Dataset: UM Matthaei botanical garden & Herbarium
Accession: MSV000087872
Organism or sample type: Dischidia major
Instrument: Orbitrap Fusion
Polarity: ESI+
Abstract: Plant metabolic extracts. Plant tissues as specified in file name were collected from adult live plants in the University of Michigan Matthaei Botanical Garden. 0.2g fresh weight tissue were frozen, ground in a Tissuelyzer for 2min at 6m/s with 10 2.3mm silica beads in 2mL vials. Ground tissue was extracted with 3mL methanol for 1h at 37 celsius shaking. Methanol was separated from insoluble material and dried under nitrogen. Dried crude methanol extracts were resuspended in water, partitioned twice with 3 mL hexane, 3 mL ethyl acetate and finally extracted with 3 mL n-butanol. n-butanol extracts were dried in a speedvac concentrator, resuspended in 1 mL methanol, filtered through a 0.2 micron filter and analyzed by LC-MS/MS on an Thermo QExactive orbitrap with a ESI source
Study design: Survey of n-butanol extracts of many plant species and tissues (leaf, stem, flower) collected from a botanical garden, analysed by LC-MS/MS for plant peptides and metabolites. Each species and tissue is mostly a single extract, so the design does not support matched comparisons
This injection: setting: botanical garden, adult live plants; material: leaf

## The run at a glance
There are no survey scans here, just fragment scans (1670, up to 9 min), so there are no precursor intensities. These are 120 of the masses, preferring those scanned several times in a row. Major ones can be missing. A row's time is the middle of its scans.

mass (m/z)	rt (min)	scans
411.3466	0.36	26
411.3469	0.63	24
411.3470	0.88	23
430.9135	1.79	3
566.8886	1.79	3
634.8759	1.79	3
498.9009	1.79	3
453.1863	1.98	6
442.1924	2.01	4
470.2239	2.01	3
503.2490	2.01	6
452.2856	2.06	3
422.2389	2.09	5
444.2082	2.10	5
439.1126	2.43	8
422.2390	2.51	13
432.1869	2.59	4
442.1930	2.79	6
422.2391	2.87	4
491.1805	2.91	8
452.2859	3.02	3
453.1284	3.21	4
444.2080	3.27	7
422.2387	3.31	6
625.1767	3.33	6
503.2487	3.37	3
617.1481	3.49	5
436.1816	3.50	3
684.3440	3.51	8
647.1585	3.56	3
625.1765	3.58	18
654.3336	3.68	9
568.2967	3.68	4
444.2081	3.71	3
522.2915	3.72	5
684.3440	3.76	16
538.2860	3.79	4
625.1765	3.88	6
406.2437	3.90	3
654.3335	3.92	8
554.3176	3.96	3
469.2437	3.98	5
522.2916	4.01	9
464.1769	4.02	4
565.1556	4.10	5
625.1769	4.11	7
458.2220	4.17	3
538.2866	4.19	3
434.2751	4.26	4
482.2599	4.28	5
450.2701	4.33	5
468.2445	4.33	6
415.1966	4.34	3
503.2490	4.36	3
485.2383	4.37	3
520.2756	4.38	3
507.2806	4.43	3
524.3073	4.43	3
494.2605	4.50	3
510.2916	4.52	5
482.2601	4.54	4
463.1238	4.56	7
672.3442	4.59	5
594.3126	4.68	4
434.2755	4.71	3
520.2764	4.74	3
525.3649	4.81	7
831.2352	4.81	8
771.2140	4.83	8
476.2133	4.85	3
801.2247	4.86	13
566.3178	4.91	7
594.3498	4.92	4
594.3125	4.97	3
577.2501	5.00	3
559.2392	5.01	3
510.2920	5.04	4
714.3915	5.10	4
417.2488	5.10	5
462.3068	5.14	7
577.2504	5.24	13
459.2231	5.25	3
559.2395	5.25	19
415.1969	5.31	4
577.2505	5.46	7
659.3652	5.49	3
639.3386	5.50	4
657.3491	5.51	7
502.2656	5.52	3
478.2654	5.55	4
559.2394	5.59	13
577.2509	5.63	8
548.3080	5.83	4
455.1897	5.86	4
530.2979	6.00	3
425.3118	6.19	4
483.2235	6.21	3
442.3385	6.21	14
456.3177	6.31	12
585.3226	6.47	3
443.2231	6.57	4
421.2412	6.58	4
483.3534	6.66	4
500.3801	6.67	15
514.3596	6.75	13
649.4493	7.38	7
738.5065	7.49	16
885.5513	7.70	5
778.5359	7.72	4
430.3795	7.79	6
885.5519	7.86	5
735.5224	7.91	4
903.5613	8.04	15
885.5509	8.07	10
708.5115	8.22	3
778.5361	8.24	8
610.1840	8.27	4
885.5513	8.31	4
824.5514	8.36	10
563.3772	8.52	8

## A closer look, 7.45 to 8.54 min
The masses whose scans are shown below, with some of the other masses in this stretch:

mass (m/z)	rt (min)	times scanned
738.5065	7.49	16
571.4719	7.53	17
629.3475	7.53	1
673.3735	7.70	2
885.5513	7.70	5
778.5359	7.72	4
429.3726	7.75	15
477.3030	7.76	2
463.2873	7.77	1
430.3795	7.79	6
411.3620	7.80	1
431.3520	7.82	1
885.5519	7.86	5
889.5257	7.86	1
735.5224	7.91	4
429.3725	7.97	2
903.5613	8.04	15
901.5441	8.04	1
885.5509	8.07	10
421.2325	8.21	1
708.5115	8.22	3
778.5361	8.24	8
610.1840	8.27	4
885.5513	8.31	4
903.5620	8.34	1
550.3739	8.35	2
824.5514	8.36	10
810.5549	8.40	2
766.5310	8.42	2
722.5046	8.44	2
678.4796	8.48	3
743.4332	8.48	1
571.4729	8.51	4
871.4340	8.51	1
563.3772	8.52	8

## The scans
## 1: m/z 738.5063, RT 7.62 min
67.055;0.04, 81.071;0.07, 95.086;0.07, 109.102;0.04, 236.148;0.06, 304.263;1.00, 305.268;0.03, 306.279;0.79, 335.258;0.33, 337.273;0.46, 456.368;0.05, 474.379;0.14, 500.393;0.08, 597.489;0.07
Ion C41H73NO8P+, likely [M+H]+ of C41H72NO8P; structure open. Class: Glycerophospholipids.
Annotated peaks: 67.055 = C5H7+; 81.071 = C6H9+; 95.086 = C7H11+; 304.263 = C20H34NO+; 306.279 = C20H36NO+; 335.258 = C21H35O3+; 337.273 = C21H37O3+; 456.368 = C26H50NO5+; 597.489 = C39H65O4+

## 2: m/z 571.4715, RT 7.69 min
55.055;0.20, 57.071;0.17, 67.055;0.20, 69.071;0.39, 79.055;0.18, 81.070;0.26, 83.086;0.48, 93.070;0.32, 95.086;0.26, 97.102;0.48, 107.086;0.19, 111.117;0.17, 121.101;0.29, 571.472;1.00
Best ion formula, uncertain: C37H63O4+.
Annotated peaks: 55.055 = C4H7+; 57.071 = C4H9+; 67.055 = C5H7+; 69.071 = C5H9+; 79.055 = C6H7+; 81.070 = C6H9+; 83.086 = C6H11+; 93.070 = C7H9+; 95.086 = C7H11+; 97.102 = C7H13+; 107.086 = C8H11+; 111.117 = C8H15+; 121.101 = C9H13+; 571.472 = C37H63O4+ precursor

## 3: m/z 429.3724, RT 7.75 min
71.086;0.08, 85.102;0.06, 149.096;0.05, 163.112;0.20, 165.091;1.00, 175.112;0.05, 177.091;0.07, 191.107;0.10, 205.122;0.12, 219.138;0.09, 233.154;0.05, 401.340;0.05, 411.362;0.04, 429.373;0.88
Composition C29H49O2+; not identified further. Class: Prenol lipids.
Annotated peaks: 71.086 = C5H11+; 85.102 = C6H13+; 149.096 = C10H13O+; 163.112 = C11H15O+; 165.091 = C10H13O2+; 175.112 = C12H15O+; 177.091 = C11H13O2+; 191.107 = C12H15O2+; 205.122 = C13H17O2+; 219.138 = C14H19O2+; 233.154 = C15H21O2+; 401.340 = C27H45O2+ (loss of C2H4); 429.373 = C29H49O2+ precursor

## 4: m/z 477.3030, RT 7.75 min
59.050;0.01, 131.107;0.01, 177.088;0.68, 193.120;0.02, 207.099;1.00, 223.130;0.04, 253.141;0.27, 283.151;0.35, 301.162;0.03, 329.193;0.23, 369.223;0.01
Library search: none. Formula: undetermined.

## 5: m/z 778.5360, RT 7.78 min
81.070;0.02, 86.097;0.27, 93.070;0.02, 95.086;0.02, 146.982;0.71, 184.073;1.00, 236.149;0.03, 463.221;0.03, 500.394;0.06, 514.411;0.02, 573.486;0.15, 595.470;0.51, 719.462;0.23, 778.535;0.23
Composition C42H78NNaO8P+; not identified further. Class: Glycerophospholipids.
Annotated peaks: 86.097 = C5H12N+; 146.982 = C2H5NaO4P+; 719.462 = C39H69NaO8P+ (loss of C3H9N); 778.535 = C42H78NNaO8P+ precursor

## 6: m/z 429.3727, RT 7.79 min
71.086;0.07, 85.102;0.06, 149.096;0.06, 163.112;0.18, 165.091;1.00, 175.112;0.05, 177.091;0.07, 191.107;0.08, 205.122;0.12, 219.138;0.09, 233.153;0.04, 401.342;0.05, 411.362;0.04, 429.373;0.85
Composition C29H49O2+; not identified further.
Annotated peaks: 71.086 = C5H11+; 85.102 = C6H13+; 149.096 = C10H13O+; 163.112 = C11H15O+; 165.091 = C10H13O2+; 175.112 = C12H15O+; 177.091 = C11H13O2+; 191.107 = C12H15O2+; 205.122 = C13H17O2+; 219.138 = C14H19O2+; 233.153 = C15H21O2+; 401.342 = C27H45O2+ (loss of C2H4); 411.362 = C29H47O+ (loss of H2O); 429.373 = C29H49O2+ precursor

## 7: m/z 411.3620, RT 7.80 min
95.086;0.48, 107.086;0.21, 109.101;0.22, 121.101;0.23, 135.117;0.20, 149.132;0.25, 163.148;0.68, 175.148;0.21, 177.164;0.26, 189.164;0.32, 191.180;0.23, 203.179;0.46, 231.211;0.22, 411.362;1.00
Composition C29H47O+; not identified further. Class: Prenol lipids.
Annotated peaks: 95.086 = C7H11+; 107.086 = C8H11+; 109.101 = C8H13+; 121.101 = C9H13+; 135.117 = C10H15+; 149.132 = C11H17+; 163.148 = C12H19+; 175.148 = C13H19+; 177.164 = C13H21+; 189.164 = C14H21+; 191.180 = C14H23+; 203.179 = C15H23+; 231.211 = C17H27+; 411.362 = C29H47O+ precursor

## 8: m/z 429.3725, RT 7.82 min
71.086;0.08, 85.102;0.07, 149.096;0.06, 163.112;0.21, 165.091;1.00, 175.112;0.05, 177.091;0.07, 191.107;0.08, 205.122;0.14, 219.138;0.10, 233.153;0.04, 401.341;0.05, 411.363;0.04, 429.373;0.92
Composition C29H49O2+; not identified further. Class: Prenol lipids.
Annotated peaks: 71.086 = C5H11+; 85.102 = C6H13+; 149.096 = C10H13O+; 163.112 = C11H15O+; 165.091 = C10H13O2+; 175.112 = C12H15O+; 177.091 = C11H13O2+; 191.107 = C12H15O2+; 205.122 = C13H17O2+; 219.138 = C14H19O2+; 233.153 = C15H21O2+; 401.341 = C27H45O2+ (loss of C2H4); 411.363 = C29H47O+ (loss of H2O); 429.373 = C29H49O2+ precursor

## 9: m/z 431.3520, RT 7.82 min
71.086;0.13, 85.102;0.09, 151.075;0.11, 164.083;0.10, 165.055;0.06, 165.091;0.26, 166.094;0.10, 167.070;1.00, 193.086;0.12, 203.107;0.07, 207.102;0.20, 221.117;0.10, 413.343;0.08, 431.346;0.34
Composition C28H47O3+; not identified further. Class: Prenol lipids.
Annotated peaks: 71.086 = C5H11+; 85.102 = C6H13+; 151.075 = C9H11O2+; 164.083 = C10H12O2+•; 165.055 = C9H9O3+; 165.091 = C10H13O2+; 167.070 = C9H11O3+; 193.086 = C11H13O3+; 203.107 = C13H15O2+; 207.102 = C12H15O3+; 221.117 = C13H17O3+; 413.343 = C28H45O2+ (loss of H2O)

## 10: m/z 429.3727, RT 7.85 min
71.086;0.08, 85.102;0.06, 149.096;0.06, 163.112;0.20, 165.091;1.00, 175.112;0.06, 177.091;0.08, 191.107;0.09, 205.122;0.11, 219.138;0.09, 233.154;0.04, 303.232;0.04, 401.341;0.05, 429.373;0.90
Composition C29H49O2+; not identified further. Class: Prenol lipids.
Annotated peaks: 71.086 = C5H11+; 85.102 = C6H13+; 149.096 = C10H13O+; 163.112 = C11H15O+; 165.091 = C10H13O2+; 175.112 = C12H15O+; 177.091 = C11H13O2+; 191.107 = C12H15O2+; 205.122 = C13H17O2+; 219.138 = C14H19O2+; 233.154 = C15H21O2+; 401.341 = C27H45O2+ (loss of C2H4); 429.373 = C29H49O2+ precursor

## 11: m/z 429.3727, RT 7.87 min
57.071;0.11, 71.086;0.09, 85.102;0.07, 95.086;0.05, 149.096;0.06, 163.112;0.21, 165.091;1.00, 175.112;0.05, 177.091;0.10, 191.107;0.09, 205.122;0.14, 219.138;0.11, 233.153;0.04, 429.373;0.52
Composition C29H49O2+; not identified further. Class: Prenol lipids.
Annotated peaks: 57.071 = C4H9+; 71.086 = C5H11+; 85.102 = C6H13+; 95.086 = C7H11+; 149.096 = C10H13O+; 163.112 = C11H15O+; 165.091 = C10H13O2+; 175.112 = C12H15O+; 177.091 = C11H13O2+; 191.107 = C12H15O2+; 205.122 = C13H17O2+; 219.138 = C14H19O2+; 233.153 = C15H21O2+; 429.373 = C29H49O2+ precursor

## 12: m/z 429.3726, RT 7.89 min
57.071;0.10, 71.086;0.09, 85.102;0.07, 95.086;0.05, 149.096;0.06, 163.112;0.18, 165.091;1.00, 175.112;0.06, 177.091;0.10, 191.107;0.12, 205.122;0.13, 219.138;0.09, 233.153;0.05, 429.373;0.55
Composition C29H49O2+; not identified further. Class: Prenol lipids.
Annotated peaks: 57.071 = C4H9+; 71.086 = C5H11+; 85.102 = C6H13+; 95.086 = C7H11+; 149.096 = C10H13O+; 163.112 = C11H15O+; 165.091 = C10H13O2+; 175.112 = C12H15O+; 177.091 = C11H13O2+; 191.107 = C12H15O2+; 205.122 = C13H17O2+; 219.138 = C14H19O2+; 233.153 = C15H21O2+; 429.373 = C29H49O2+ precursor

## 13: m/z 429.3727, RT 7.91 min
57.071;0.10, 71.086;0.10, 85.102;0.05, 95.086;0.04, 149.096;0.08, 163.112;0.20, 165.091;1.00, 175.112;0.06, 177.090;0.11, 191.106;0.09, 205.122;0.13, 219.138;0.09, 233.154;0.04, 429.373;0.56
Composition C29H49O2+; not identified further. Class: Prenol lipids.
Annotated peaks: 57.071 = C4H9+; 71.086 = C5H11+; 85.102 = C6H13+; 149.096 = C10H13O+; 163.112 = C11H15O+; 165.091 = C10H13O2+; 175.112 = C12H15O+; 191.106 = C12H15O2+; 205.122 = C13H17O2+; 219.138 = C14H19O2+; 233.154 = C15H21O2+; 429.373 = C29H49O2+ precursor

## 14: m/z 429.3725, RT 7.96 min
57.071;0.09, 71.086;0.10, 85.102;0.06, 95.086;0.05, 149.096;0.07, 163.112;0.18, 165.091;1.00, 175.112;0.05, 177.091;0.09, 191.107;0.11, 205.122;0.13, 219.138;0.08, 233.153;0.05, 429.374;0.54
Composition C29H49O2+; not identified further.
Annotated peaks: 57.071 = C4H9+; 71.086 = C5H11+; 85.102 = C6H13+; 95.086 = C7H11+; 149.096 = C10H13O+; 163.112 = C11H15O+; 165.091 = C10H13O2+; 175.112 = C12H15O+; 177.091 = C11H13O2+; 191.107 = C12H15O2+; 205.122 = C13H17O2+; 219.138 = C14H19O2+; 233.153 = C15H21O2+; 429.374 = C29H49O2+ precursor

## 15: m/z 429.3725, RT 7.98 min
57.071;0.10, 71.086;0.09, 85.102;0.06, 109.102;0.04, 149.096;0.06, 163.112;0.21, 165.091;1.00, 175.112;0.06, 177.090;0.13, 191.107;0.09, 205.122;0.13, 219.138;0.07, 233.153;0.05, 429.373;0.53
Composition C29H49O2+; not identified further. Class: Prenol lipids.
Annotated peaks: 57.071 = C4H9+; 71.086 = C5H11+; 85.102 = C6H13+; 149.096 = C10H13O+; 163.112 = C11H15O+; 165.091 = C10H13O2+; 175.112 = C12H15O+; 191.107 = C12H15O2+; 205.122 = C13H17O2+; 219.138 = C14H19O2+; 233.153 = C15H21O2+; 429.373 = C29H49O2+ precursor

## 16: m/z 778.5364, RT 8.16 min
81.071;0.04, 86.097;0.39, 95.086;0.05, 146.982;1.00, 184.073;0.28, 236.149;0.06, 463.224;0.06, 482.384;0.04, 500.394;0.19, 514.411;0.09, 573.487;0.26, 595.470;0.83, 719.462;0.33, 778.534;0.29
Ion C42H78NNaO8P+, likely [M+Na]+ of C42H78NO8P; structure open. Class: Glycerophospholipids.
Annotated peaks: 86.097 = C5H12N+; 95.086 = C7H11+; 146.982 = C2H5NaO4P+; 236.149 = C10H22NO5+; 463.224 = C23H37NaO6P+; 719.462 = C39H69NaO8P+ (loss of C3H9N); 778.534 = C42H78NNaO8P+ precursor

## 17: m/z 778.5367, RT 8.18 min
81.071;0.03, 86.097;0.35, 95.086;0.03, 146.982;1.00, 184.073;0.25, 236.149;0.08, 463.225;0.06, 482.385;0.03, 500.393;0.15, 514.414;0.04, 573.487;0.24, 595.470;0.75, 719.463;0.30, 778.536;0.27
Ion C42H78NNaO8P+, likely [M+Na]+ of C42H78NO8P; structure open. Class: Glycerophospholipids.
Annotated peaks: 86.097 = C5H12N+; 146.982 = C2H5NaO4P+; 236.149 = C10H22NO5+; 719.463 = C39H69NaO8P+ (loss of C3H9N); 778.536 = C42H78NNaO8P+ precursor

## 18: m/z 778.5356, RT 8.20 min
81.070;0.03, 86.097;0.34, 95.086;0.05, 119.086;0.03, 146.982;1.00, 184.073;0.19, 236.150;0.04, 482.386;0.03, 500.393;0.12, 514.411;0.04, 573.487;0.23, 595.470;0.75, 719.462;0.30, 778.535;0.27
Ion C42H78NNaO8P+, likely [M+Na]+ of C42H78NO8P; structure open. Class: Glycerophospholipids.
Annotated peaks: 86.097 = C5H12N+; 95.086 = C7H11+; 146.982 = C2H5NaO4P+; 236.150 = C10H22NO5+; 719.462 = C39H69NaO8P+ (loss of C3H9N); 778.535 = C42H78NNaO8P+ precursor

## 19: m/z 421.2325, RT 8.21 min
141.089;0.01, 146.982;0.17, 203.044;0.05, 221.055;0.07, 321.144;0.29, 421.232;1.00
Ion C18H39NaO7P+, likely [M+Na]+ of C18H39O7P; structure open. Class: Organic phosphoric acids and derivatives.
Annotated peaks: 146.982 = C2H5NaO4P+; 203.044 = C6H13NaO4P+; 221.055 = C6H15NaO5P+; 321.144 = C12H27NaO6P+; 421.232 = C18H39NaO7P+ precursor
Ranked candidates for C18H39O7P [M+Na]+: Tri(butoxyethyl)phosphate, CCCCOCCOP(=O)(OCCOCCCC)OCCOCCCC (0.17); other (0.83)

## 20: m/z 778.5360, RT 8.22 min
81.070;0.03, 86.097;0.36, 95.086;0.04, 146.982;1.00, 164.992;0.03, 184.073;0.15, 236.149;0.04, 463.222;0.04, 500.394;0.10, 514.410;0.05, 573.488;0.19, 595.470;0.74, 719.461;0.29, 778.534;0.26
Ion C42H78NNaO8P+, likely [M+Na]+ of C42H78NO8P; structure open. Class: Glycerophospholipids.
Annotated peaks: 86.097 = C5H12N+; 146.982 = C2H5NaO4P+; 236.149 = C10H22NO5+; 719.461 = C39H69NaO8P+ (loss of C3H9N); 778.534 = C42H78NNaO8P+ precursor

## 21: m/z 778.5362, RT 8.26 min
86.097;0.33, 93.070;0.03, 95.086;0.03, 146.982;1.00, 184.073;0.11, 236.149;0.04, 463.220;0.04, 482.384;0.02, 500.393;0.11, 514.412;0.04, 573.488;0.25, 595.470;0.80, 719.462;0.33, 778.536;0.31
Ion C42H78NNaO8P+, likely [M+Na]+ of C42H78NO8P; structure open. Class: Glycerophospholipids.
Annotated peaks: 86.097 = C5H12N+; 146.982 = C2H5NaO4P+; 236.149 = C10H22NO5+; 719.462 = C39H69NaO8P+ (loss of C3H9N); 778.536 = C42H78NNaO8P+ precursor

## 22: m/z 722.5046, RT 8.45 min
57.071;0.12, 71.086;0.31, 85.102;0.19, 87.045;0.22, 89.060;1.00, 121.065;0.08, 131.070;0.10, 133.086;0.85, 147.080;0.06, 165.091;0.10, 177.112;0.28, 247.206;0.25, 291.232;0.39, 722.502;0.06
Tentatively CCCCCCCCCc1ccc(OCCOCCOCCOCCOCCOCCOCCOCCOCCOCCOCCO)cc1 or a related isomer (C37H68O12, [M+NH4]+). Class: Phenol ethers.
Annotated peaks: 57.071 = C4H9+; 71.086 = C5H11+; 85.102 = C6H13+; 87.045 = C4H7O2+; 89.060 = C4H9O2+; 121.065 = C8H9O+; 131.070 = C6H11O3+; 133.086 = C6H13O3+; 147.080 = C10H11O+; 165.091 = C10H13O2+; 177.112 = C8H17O4+; 247.206 = C17H27O+; 291.232 = C19H31O2+; 722.502 = C37H72NO12+ precursor
Ranked candidates for C37H68O12 [M+NH4]+: CCCCCCCCCc1ccc(OCCOCCOCCOCCOCCOCCOCCOCCOCCOCCOCCO)cc1 (0.37); CCCCCCC(C)(C)c1ccc(OCCOCCOCCOCCOCCOCCOCCOCCOCCOCCOCCO)cc1 (0.11); CCC(C)CCC(CC)c1ccc(OCCOCCOCCOCCOCCOCCOCCOCCOCCOCCOCCO)cc1 (0.06); other (0.46)

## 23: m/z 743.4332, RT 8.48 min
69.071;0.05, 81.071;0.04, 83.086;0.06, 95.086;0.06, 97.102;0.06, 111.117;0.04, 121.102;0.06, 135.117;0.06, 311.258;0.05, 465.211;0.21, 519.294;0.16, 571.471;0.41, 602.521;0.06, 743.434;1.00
Comes out with scan 22, and the two masses fit one molecule, C37H68O12, as [M+NH4]+ there and [M+K]+ here. So this ion is probably C37H68KO12+.
Annotated peaks: 69.071 = C5H9+; 81.071 = C6H9+; 83.086 = C6H11+; 95.086 = C7H11+; 97.102 = C7H13+; 111.117 = C8H15+; 121.102 = C9H13+; 135.117 = C10H15+; 311.258 = C19H35O3+; 465.211 = C19H38KO10+; 519.294 = C24H48KO9+; 743.434 = C37H68KO12+ precursor

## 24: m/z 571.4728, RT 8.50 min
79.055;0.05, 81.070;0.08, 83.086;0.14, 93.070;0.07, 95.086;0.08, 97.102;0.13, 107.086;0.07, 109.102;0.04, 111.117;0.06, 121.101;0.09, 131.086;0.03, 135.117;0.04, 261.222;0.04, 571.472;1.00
Composition C37H63O4+; not identified further. Class: Glycerolipids.
Annotated peaks: 79.055 = C6H7+; 81.070 = C6H9+; 83.086 = C6H11+; 93.070 = C7H9+; 95.086 = C7H11+; 97.102 = C7H13+; 107.086 = C8H11+; 109.102 = C8H13+; 111.117 = C8H15+; 121.101 = C9H13+; 131.086 = C10H11+; 135.117 = C10H15+; 261.222 = C18H29O+; 571.472 = C37H63O4+ precursor

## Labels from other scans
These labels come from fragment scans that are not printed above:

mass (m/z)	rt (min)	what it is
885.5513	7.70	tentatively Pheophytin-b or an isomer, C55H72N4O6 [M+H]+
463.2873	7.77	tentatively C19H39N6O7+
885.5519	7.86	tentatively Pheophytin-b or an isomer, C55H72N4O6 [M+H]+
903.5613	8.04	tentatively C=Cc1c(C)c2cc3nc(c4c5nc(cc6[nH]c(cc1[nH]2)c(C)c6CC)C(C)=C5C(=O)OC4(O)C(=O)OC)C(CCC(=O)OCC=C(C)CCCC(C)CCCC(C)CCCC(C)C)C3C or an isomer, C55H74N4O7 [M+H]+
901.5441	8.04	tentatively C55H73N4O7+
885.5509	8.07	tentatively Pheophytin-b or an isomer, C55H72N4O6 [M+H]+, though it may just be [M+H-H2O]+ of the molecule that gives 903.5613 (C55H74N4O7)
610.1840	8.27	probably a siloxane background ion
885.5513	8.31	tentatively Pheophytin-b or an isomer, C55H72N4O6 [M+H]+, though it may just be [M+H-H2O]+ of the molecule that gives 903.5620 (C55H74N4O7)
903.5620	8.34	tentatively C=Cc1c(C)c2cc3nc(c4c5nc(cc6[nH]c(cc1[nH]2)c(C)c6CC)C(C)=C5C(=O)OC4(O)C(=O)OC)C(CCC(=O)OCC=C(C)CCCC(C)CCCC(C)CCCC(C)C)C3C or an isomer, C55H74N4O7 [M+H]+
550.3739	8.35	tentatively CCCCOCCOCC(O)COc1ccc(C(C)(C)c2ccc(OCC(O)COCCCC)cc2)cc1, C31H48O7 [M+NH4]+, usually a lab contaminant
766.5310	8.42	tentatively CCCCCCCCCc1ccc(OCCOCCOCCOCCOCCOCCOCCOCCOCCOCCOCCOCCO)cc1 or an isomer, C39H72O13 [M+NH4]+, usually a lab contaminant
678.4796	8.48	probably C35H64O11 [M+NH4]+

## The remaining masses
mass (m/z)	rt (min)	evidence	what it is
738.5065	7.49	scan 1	probably C41H72NO8P [M+H]+
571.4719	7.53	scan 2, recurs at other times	tentatively C37H63O4+ (perhaps background, or a peak's tail)
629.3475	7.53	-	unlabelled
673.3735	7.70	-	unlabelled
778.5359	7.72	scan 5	C42H78NNaO8P+
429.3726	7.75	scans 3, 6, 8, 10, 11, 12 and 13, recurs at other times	C29H49O2+ (perhaps background, or a peak's tail)
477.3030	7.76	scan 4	unlabelled
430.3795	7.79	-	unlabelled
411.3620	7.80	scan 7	C29H47O+
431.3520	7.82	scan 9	C28H47O3+
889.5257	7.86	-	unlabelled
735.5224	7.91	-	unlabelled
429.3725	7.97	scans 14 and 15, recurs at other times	C29H49O2+ (perhaps background, or a peak's tail)
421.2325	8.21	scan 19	probably C18H39O7P [M+Na]+
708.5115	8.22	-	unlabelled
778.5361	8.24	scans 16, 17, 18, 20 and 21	probably C42H78NO8P [M+Na]+
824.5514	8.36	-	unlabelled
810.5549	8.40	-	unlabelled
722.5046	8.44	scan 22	tentatively CCCCCCCCCc1ccc(OCCOCCOCCOCCOCCOCCOCCOCCOCCOCCOCCO)cc1 or an isomer, C37H68O12 [M+NH4]+, usually a lab contaminant
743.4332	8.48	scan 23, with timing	probably [M+K]+ of the molecule that gives 722.5046 (C37H68O12), usually a lab contaminant
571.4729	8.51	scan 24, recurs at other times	C37H63O4+ (perhaps background, or a peak's tail)
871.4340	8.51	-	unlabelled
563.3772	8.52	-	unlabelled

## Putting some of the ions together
- At 8.44 min, 2 masses probably come from one molecule, tentatively CCCCCCCCCc1ccc(OCCOCCOCCOCCOCCOCCOCCOCCOCCOCCOCCO)cc1 or an isomer (C37H68O12), usually a lab contaminant: 722.5046 [M+NH4]+ and 743.4332 [M+K]+.